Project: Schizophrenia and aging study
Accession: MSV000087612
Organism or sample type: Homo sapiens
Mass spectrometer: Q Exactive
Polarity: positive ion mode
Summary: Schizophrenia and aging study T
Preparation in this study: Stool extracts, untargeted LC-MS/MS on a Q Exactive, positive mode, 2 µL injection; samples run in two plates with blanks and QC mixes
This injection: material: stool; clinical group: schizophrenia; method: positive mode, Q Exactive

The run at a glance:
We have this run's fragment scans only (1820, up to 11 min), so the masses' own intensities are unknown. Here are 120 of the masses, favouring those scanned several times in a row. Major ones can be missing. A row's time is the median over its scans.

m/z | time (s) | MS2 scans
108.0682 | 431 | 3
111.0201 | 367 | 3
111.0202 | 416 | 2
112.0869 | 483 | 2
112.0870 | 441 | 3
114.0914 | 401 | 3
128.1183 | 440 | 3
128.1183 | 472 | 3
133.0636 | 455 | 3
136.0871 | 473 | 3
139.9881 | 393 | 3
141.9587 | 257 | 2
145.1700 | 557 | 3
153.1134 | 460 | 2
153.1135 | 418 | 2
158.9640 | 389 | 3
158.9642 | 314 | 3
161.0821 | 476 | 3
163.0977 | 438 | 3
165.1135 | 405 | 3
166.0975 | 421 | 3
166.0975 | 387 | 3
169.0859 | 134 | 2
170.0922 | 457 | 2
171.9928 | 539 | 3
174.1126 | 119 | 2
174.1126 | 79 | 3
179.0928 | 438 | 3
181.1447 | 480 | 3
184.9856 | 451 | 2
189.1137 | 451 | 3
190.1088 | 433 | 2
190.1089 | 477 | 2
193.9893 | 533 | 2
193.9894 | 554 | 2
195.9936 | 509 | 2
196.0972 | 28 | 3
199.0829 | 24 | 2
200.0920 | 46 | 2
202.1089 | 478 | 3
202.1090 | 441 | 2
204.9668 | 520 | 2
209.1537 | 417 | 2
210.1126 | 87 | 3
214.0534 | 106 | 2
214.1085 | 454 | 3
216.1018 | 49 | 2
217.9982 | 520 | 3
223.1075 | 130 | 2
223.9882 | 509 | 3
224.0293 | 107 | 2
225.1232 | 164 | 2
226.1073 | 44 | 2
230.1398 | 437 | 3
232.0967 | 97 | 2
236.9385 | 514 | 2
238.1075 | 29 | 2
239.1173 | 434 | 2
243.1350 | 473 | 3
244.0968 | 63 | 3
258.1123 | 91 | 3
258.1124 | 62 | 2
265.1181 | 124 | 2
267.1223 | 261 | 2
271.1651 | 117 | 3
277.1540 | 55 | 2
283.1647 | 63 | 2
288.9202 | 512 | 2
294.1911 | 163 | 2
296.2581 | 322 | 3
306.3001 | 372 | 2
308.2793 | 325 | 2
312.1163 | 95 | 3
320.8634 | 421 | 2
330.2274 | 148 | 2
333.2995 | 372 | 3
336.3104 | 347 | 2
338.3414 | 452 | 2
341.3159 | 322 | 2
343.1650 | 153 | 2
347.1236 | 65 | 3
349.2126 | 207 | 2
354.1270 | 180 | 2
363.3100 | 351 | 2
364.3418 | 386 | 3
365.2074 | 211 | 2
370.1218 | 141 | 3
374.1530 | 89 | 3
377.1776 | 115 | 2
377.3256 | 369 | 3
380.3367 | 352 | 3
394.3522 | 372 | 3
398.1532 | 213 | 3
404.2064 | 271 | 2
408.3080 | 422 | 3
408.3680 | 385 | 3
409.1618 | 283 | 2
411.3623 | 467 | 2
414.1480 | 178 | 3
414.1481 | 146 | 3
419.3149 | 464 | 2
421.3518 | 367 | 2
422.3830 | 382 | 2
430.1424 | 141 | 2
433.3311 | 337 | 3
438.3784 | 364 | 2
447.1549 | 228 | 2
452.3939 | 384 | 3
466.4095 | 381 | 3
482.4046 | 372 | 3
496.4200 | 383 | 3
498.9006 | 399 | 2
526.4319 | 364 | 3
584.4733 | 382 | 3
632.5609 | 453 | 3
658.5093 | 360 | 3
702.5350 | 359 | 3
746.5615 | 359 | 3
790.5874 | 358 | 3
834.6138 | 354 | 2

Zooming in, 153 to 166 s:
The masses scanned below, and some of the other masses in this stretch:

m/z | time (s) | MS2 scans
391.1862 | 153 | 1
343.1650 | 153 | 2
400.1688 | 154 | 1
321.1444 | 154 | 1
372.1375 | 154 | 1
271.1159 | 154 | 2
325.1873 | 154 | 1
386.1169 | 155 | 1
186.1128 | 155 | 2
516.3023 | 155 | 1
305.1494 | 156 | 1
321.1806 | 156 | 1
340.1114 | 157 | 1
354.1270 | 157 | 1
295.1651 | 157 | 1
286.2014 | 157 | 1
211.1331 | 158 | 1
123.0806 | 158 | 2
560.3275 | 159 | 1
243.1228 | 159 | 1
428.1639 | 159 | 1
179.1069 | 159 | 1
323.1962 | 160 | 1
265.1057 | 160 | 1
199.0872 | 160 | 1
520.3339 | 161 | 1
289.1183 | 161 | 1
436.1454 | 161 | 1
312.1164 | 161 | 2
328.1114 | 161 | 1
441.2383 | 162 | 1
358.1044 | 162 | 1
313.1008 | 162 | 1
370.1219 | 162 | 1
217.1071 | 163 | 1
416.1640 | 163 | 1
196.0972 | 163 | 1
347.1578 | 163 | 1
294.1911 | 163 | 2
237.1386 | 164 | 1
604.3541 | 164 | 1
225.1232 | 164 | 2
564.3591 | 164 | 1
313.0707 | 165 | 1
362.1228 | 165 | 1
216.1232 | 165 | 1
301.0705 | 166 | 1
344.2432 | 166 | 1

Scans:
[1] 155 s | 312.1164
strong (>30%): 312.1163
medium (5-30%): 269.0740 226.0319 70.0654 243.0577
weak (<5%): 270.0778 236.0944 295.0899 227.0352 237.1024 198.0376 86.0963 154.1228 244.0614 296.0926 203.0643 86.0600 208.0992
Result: The ion is C17H18N3OS+. (p = 1.00). Likely class: Benzothiazepines.
Peak assignments: 70.0654 = C4H8N+; 86.0963 = C5H12N+; 198.0376 = C12H8NS+; 226.0319 = C13H8NOS+ (C4H10N2 lost); 236.0944 = C15H12N2O+•; 237.1024 = C15H13N2O+ (C2H5NS lost); 269.0740 = C15H13N2OS+ (C2H5N lost); 295.0899 = C17H15N2OS+ (NH3 lost); 312.1163 = C17H18N3OS+ precursor

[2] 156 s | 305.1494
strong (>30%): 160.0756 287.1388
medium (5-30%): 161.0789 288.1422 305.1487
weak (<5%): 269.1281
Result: Likely formula C16H20N2O4 ([M+H]+, ion C16H21N2O4+). (p = 1.00). Likely class: Indoles and derivatives.
Chance of each structure for C16H20N2O4 [M+H]+: O=C(O)CCCCC(=O)NCCc1c[nH]c2ccc(O)cc12 (in silico): 0.20; other: 0.80
Peak assignments: 160.0756 = C10H10NO+; 269.1281 = C16H17N2O2+ (2 H2O lost); 287.1388 = C16H19N2O3+ (H2O lost); 305.1487 = C16H21N2O4+ precursor

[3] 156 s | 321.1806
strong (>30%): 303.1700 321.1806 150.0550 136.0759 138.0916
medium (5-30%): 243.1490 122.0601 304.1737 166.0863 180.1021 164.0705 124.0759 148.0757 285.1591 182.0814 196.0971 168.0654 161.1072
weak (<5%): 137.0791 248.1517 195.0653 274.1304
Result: Ion formula probably C17H25N2O4+. (p = 0.77).
Peak assignments: 122.0601 = C7H8NO+; 124.0759 = C7H10NO+; 136.0759 = C8H10NO+; 138.0916 = C8H12NO+; 148.0757 = C9H10NO+; 150.0550 = C8H8NO2+; 161.1072 = C10H13N2+; 164.0705 = C9H10NO2+; 166.0863 = C9H12NO2+; 168.0654 = C8H10NO3+; 180.1021 = C10H14NO2+; 182.0814 = C9H12NO3+; 195.0653 = C10H11O4+; 196.0971 = C10H14NO3+; 243.1490 = C15H19N2O+ (C2H6O3 lost); 285.1591 = C17H21N2O2+ (2 H2O lost); 303.1700 = C17H23N2O3+ (H2O lost); 321.1806 = C17H25N2O4+ precursor

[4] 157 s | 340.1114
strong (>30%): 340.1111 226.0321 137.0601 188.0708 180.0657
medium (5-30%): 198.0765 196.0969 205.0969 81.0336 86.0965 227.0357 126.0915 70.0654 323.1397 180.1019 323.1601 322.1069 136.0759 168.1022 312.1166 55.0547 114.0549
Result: Small ions: 137.0601 C8H9O2+, 136.0759 C8H10NO+, 126.0915 C7H12NO+, 114.0549 C5H8NO2+, 86.0965 C5H12N+, 81.0336 C5H5O+, 70.0654 C4H8N+, 55.0547 C4H7+. Possible markers: 86.0965 (leucine or isoleucine immonium). Candidate ion formulas, none certain: C18H18N3O2S+, score 0.49; C12H19N3NaO7+, score 0.16.

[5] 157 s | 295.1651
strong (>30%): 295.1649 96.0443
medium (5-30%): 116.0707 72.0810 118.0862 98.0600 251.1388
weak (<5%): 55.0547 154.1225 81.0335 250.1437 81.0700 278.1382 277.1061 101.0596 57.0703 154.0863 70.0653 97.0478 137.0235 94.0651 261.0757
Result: The ion is C15H23N2O4+. (p = 0.93).
Peak assignments: 55.0547 = C4H7+; 57.0703 = C4H9+; 70.0653 = C4H8N+; 72.0810 = C4H10N+; 81.0335 = C5H5O+; 81.0700 = C6H9+; 94.0651 = C6H8N+; 96.0443 = C5H6NO+; 98.0600 = C5H8NO+; 101.0596 = C5H9O2+; 116.0707 = C5H10NO2+; 118.0862 = C5H12NO2+; 137.0235 = C7H5O3+; 154.0863 = C8H12NO2+; 154.1225 = C9H16NO+; 250.1437 = C14H20NO3+ (CH3NO lost); 251.1388 = C13H19N2O3+ (C2H4O lost); 278.1382 = C15H20NO4+ (NH3 lost); 295.1649 = C15H23N2O4+ precursor

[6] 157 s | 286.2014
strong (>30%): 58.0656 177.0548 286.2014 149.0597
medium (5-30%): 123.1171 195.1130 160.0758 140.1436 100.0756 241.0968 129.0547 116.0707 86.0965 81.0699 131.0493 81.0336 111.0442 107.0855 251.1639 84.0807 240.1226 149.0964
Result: Ion formula probably C15H28NO4+. (p = 0.76).
Peak assignments: 58.0656 = C3H8N+; 81.0336 = C5H5O+; 81.0699 = C6H9+; 84.0807 = C5H10N+; 86.0965 = C5H12N+; 100.0756 = C5H10NO+; 107.0855 = C8H11+; 111.0442 = C6H7O2+; 116.0707 = C5H10NO2+; 123.1171 = C9H15+; 129.0547 = C6H9O3+; 131.0493 = C9H7O+; 140.1436 = C9H18N+; 149.0597 = C9H9O2+; 149.0964 = C10H13O+; 251.1639 = C15H23O3+ (H2O + NH3 lost); 286.2014 = C15H28NO4+ precursor

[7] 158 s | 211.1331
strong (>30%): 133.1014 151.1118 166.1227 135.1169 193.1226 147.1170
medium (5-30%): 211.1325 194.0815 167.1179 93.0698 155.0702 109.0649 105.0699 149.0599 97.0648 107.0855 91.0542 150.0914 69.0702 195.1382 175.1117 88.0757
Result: Likely formula C12H18O3 ([M+H]+, ion C12H19O3+). (p = 0.95).
Chance of each structure for C12H18O3 [M+H]+: Jasmonic acid, CCC=CCC1C(=O)CCC1CC(=O)O: 0.32; Botryosphaerinone, CCC=CCC1CC(=O)CC1CC(=O)O: 0.03; other: 0.65
Peak assignments: 69.0702 = C5H9+; 91.0542 = C7H7+; 93.0698 = C7H9+; 97.0648 = C6H9O+; 105.0699 = C8H9+; 107.0855 = C8H11+; 109.0649 = C7H9O+; 133.1014 = C10H13+ (C2H6O3 lost); 135.1169 = C10H15+ (C2H4O3 lost); 147.1170 = C11H15+ (CH2O2 + H2O lost); 149.0599 = C9H9O2+; 151.1118 = C10H15O+ (C2H4O2 lost); 155.0702 = C8H11O3+ (C4H8 lost); 175.1117 = C12H15O+ (2 H2O lost); 193.1226 = C12H17O2+ (H2O lost); 211.1325 = C12H19O3+ precursor

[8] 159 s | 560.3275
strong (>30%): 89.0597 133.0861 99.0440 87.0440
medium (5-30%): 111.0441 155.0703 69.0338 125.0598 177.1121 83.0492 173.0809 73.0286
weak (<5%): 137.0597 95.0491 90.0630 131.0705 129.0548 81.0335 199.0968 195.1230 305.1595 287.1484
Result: Likely formula C24H46O13 ([M+NH4]+, ion C24H50NO13+). (p = 0.98).
Peak assignments: 69.0338 = C4H5O+; 73.0286 = C3H5O2+; 83.0492 = C5H7O+; 87.0440 = C4H7O2+; 89.0597 = C4H9O2+; 95.0491 = C6H7O+; 99.0440 = C5H7O2+; 111.0441 = C6H7O2+; 125.0598 = C7H9O2+; 131.0705 = C6H11O3+; 133.0861 = C6H13O3+; 137.0597 = C8H9O2+; 155.0703 = C8H11O3+; 173.0809 = C8H13O4+; 177.1121 = C8H17O4+

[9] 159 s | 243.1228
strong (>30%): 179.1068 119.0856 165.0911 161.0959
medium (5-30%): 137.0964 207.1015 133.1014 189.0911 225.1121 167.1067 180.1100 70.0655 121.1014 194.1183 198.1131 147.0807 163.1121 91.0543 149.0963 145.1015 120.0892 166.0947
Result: The ion is C12H19O5+. (p = 1.00).
Peak assignments: 91.0543 = C7H7+; 119.0856 = C9H11+; 121.1014 = C9H13+; 133.1014 = C10H13+; 137.0964 = C9H13O+; 145.1015 = C11H13+; 147.0807 = C10H11O+; 149.0963 = C10H13O+ (C2H6O4 lost); 161.0959 = C11H13O+; 163.1121 = C11H15O+ (CH4O4 lost); 165.0911 = C10H13O2+ (C2H6O3 lost); 167.1067 = C10H15O2+ (C2H4O3 lost); 179.1068 = C11H15O2+ (CH2O2 + H2O lost); 189.0911 = C12H13O2+ (3 H2O lost); 207.1015 = C12H15O3+ (2 H2O lost); 225.1121 = C12H17O4+ (H2O lost)

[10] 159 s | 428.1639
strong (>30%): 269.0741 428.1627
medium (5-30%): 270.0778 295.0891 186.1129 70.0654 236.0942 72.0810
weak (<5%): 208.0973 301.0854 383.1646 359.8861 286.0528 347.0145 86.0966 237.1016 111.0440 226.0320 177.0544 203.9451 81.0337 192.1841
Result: Small ions: 72.0810 C4H10N+, 70.0654 C4H8N+.

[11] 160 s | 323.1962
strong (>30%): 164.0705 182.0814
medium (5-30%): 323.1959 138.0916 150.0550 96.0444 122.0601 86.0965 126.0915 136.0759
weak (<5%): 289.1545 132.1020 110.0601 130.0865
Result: Candidate ion formulas, none certain: C17H27N2O4+, score 0.76. Under C17H27N2O4+: fragments: 289.1545 C16H21N2O3+, 182.0814 C9H12NO3+, 164.0705 C9H10NO2+, 150.0550 C8H8NO2+, 138.0916 C8H12NO+, 136.0759 C8H10NO+, 126.0915 C7H12NO+, 122.0601 C7H8NO+, 96.0444 C5H6NO+, 86.0965 C5H12N+.

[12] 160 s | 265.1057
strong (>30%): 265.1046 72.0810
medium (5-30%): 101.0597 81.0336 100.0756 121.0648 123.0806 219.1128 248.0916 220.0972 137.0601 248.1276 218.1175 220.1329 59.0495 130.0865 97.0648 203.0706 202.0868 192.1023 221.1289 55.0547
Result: Small ions: 137.0601 C8H9O2+, 130.0865 C6H12NO2+, 123.0806 C8H11O+, 121.0648 C8H9O+, 101.0597 C5H9O2+, 100.0756 C5H10NO+, 97.0648 C6H9O+, 81.0336 C5H5O+, 72.0810 C4H10N+, 59.0495 C3H7O+, 55.0547 C4H7+.

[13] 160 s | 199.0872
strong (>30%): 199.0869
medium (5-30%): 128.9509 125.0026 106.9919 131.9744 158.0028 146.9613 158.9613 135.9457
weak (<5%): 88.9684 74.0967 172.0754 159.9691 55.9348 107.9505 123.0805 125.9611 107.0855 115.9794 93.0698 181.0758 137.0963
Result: Ion formula probably C12H11N2O+. The call may need more than this one scan.

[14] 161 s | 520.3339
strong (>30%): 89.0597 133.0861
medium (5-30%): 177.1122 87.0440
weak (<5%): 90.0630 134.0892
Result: [M+NH4]+, C22H46O12, OCCOCCOCCOCCOCCOCCOCCOCCOCCOCCOCCO, undecaethylene glycol [level 2].
Peak assignments: 87.0440 = C4H7O2+; 89.0597 = C4H9O2+; 133.0861 = C6H13O3+; 177.1122 = C8H17O4+

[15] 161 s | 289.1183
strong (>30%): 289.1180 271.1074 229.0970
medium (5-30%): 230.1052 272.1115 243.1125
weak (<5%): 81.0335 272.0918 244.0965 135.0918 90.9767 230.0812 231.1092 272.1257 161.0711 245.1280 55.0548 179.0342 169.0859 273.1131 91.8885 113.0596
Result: Likely formula C15H16N2O4 ([M+H]+, ion C15H17N2O4+). (p = 0.77).
Peak assignments: 55.0548 = C4H7+; 81.0335 = C5H5O+; 135.0918 = C8H11N2+; 161.0711 = C9H9N2O+; 229.0970 = C13H13N2O2+ (C2H4O2 lost); 230.0812 = C13H12NO3+ (C2H5NO lost); 230.1052 = C13H14N2O2+•; 243.1125 = C14H15N2O2+ (CH2O2 lost); 244.0965 = C14H14NO3+ (CH3NO lost); 245.1280 = C14H17N2O2+ (CO2 lost); 271.1074 = C15H15N2O3+ (H2O lost); 272.0918 = C15H14NO4+ (NH3 lost); 289.1180 = C15H17N2O4+ precursor

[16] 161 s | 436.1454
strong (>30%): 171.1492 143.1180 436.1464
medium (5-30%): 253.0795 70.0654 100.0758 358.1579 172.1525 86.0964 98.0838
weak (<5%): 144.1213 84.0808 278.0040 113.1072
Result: Likely formula C21H26ClN3O3S ([M+H]+, ion C21H27ClN3O3S+). (p = 0.83).
Chance of each structure for C21H26ClN3O3S [M+H]+: OCCN1CCN(CCCN2c3cc(Cl)ccc3Sc3cc(O)c(O)cc32)CC1: 0.15; OCCN1CCN(CCCN2c3ccc(O)cc3Sc3ccc(Cl)c(O)c32)CC1 (in silico): 0.08; O=S1c2ccc(Cl)cc2N(CCCN2CCN(CCO)CC2)c2ccc(O)cc21 (in silico): 0.06; other: 0.71
Peak assignments: 70.0654 = C4H8N+; 86.0964 = C5H12N+; 100.0758 = C5H10NO+; 143.1180 = C7H15N2O+; 171.1492 = C9H19N2O+; 253.0795 = C15H13N2S+; 436.1464 = C21H27ClN3O3S+ precursor

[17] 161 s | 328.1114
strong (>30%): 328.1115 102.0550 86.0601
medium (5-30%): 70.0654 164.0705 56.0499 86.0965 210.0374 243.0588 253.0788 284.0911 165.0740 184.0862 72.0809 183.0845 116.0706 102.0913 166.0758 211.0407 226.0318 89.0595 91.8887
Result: Ion formula probably C17H18N3O2S+. (p = 0.59).
Peak assignments: 56.0499 = C3H6N+; 70.0654 = C4H8N+; 72.0809 = C4H10N+; 86.0601 = C4H8NO+; 86.0965 = C5H12N+; 102.0550 = C4H8NO2+; 102.0913 = C5H12NO+; 116.0706 = C5H10NO2+; 164.0705 = C9H10NO2+; 184.0862 = C11H10N3+; 210.0374 = C13H8NS+; 211.0407 = C8H9N3O2S+•; 226.0318 = C13H8NOS+; 243.0588 = C13H11N2OS+ (C4H7NO lost); 253.0788 = C15H13N2S+ (C2H5NO2 lost); 328.1115 = C17H18N3O2S+ precursor

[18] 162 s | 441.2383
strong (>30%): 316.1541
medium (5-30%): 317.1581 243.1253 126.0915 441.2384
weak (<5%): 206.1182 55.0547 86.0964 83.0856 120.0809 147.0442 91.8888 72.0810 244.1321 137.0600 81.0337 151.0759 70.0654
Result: Candidate ion formulas, none certain: C25H33N2O5+, score 0.61. The first would be C25H32N2O5 as [M+H]+. Under C25H33N2O5+: fragments: 316.1541 C18H22NO4+, 206.1182 C12H16NO2+, 126.0915 C7H12NO+.

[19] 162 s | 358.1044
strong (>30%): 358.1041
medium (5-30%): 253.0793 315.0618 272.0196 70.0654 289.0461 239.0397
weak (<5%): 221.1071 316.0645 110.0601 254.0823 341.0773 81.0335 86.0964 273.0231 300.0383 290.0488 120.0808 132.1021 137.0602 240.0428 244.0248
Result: Candidate ion formulas, none certain: C18H20N3OS2+, score 0.54. The first would be C18H19N3OS2 as [M+H]+. Under C18H20N3OS2+: fragment formulas: 341.0773 C18H17N2OS2+, 315.0618 C16H15N2OS2+, 289.0461 C14H13N2OS2+, 272.0196 C14H10NOS2+, 253.0793 C15H13N2S+, 244.0248 C13H10NS2+, 221.1071 C15H13N2+, 120.0808 C8H10N+, 110.0601 C6H8NO+, 86.0964 C5H12N+, 81.0335 C5H5O+, 70.0654 C4H8N+.

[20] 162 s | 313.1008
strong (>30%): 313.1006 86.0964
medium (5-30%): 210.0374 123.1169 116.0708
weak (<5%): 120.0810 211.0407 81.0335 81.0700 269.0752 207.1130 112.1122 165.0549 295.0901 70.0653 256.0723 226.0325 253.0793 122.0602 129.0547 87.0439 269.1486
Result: Small ions: 120.0810 C8H10N+, 116.0708 C5H10NO2+, 112.1122 C7H14N+, 86.0964 C5H12N+, 81.0700 C6H9+, 81.0335 C5H5O+. Possible markers: 86.0964 (leucine or isoleucine immonium). Candidate ion formulas, none certain: C17H17N2O2S+, score 0.17.

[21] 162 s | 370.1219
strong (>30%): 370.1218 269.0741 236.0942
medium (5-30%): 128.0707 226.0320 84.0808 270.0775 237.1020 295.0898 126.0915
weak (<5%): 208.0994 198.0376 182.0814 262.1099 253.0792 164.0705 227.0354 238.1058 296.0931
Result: Likely formula C19H19N3O3S ([M+H]+, ion C19H20N3O3S+). (p = 0.88). Likely class: Benzothiazepines. This scan alone may not settle the call.
Chance of each structure for C19H19N3O3S [M+H]+: O=C(O)CN1CCN(C2=Nc3ccc(O)cc3Sc3ccccc32)CC1 (in silico): 0.16; other: 0.84
Peak assignments: 84.0808 = C5H10N+; 126.0915 = C7H12NO+; 128.0707 = C6H10NO2+; 164.0705 = C9H10NO2+; 182.0814 = C9H12NO3+; 198.0376 = C12H8NS+; 226.0320 = C13H8NOS+; 236.0942 = C15H12N2O+•; 237.1020 = C15H13N2O+; 253.0792 = C15H13N2S+; 269.0741 = C15H13N2OS+; 295.0898 = C17H15N2OS+ (C2H5NO2 lost); 370.1218 = C19H20N3O3S+ precursor

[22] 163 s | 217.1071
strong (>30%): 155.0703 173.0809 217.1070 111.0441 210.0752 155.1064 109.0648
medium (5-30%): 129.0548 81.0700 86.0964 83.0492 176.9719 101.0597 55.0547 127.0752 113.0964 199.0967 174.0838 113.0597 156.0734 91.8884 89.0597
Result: Precursor ion composition C10H17O5+; no structure assigned.
Peak assignments: 55.0547 = C4H7+; 81.0700 = C6H9+; 83.0492 = C5H7O+; 89.0597 = C4H9O2+; 101.0597 = C5H9O2+; 109.0648 = C7H9O+; 111.0441 = C6H7O2+; 113.0597 = C6H9O2+; 113.0964 = C7H13O+; 127.0752 = C7H11O2+ (C3H6O3 lost); 129.0548 = C6H9O3+ (C4H8O2 lost); 155.0703 = C8H11O3+ (C2H6O2 lost); 155.1064 = C9H15O2+ (CH2O3 lost); 173.0809 = C8H13O4+ (C2H4O lost); 199.0967 = C10H15O4+ (H2O lost); 217.1070 = C10H17O5+ precursor

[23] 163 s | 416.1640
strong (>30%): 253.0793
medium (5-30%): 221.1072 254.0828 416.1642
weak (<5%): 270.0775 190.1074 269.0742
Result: Likely formula C21H25N3O4S ([M+H]+, ion C21H26N3O4S+). (p = 0.96). Likely class: Benzothiazepines.
Peak assignments: 221.1072 = C15H13N2+; 253.0793 = C15H13N2S+; 416.1642 = C21H26N3O4S+ precursor

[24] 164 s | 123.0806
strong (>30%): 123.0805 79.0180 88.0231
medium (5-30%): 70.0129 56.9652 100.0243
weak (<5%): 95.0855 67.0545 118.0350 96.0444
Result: Likely formula C8H10O ([M+H]+, ion C8H11O+).

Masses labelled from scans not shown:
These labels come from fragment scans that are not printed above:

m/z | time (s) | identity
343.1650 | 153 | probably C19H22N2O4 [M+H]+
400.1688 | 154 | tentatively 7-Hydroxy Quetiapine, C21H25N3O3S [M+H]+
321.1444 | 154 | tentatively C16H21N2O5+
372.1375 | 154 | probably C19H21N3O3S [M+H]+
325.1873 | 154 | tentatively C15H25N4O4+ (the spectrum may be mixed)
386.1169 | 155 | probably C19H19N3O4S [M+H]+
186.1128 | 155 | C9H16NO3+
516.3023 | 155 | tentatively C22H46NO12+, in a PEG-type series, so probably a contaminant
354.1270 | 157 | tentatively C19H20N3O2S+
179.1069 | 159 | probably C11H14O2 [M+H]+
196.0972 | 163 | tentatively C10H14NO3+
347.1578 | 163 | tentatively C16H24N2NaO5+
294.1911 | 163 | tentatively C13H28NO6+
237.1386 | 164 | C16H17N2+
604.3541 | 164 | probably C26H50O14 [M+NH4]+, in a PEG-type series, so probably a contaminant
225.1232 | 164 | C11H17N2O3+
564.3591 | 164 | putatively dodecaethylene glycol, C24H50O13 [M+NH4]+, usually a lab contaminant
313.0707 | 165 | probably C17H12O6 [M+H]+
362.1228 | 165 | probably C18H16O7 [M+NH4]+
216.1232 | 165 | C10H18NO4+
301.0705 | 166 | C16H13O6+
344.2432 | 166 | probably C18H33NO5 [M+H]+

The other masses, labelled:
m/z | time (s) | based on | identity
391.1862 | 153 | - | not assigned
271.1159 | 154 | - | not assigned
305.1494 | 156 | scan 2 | probably C16H20N2O4 [M+H]+
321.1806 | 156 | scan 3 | tentatively C17H25N2O4+
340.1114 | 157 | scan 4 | not assigned
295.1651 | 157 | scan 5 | C15H23N2O4+
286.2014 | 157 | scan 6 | tentatively C15H28NO4+
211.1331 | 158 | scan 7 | probably C12H18O3 [M+H]+
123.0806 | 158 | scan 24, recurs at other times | probably C8H10O [M+H]+ (perhaps background, or a peak's tail)
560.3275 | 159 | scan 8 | probably C24H46O13 [M+NH4]+, in a PEG-type series, so probably a contaminant
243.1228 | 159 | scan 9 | C12H19O5+
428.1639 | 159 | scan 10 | not assigned
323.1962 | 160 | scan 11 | not assigned
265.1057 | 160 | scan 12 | not assigned
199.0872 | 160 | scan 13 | tentatively C12H11N2O+
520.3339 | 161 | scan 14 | putatively undecaethylene glycol, C22H46O12 [M+NH4]+, usually a lab contaminant
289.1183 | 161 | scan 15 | probably C15H16N2O4 [M+H]+
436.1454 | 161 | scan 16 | probably C21H26ClN3O3S [M+H]+
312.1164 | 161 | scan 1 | C17H18N3OS+
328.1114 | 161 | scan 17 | tentatively C17H18N3O2S+
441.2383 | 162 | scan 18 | not assigned
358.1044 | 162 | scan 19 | not assigned
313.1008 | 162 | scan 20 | not assigned
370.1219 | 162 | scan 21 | probably C19H19N3O3S [M+H]+
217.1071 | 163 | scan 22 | C10H17O5+
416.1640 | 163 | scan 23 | probably C21H25N3O4S [M+H]+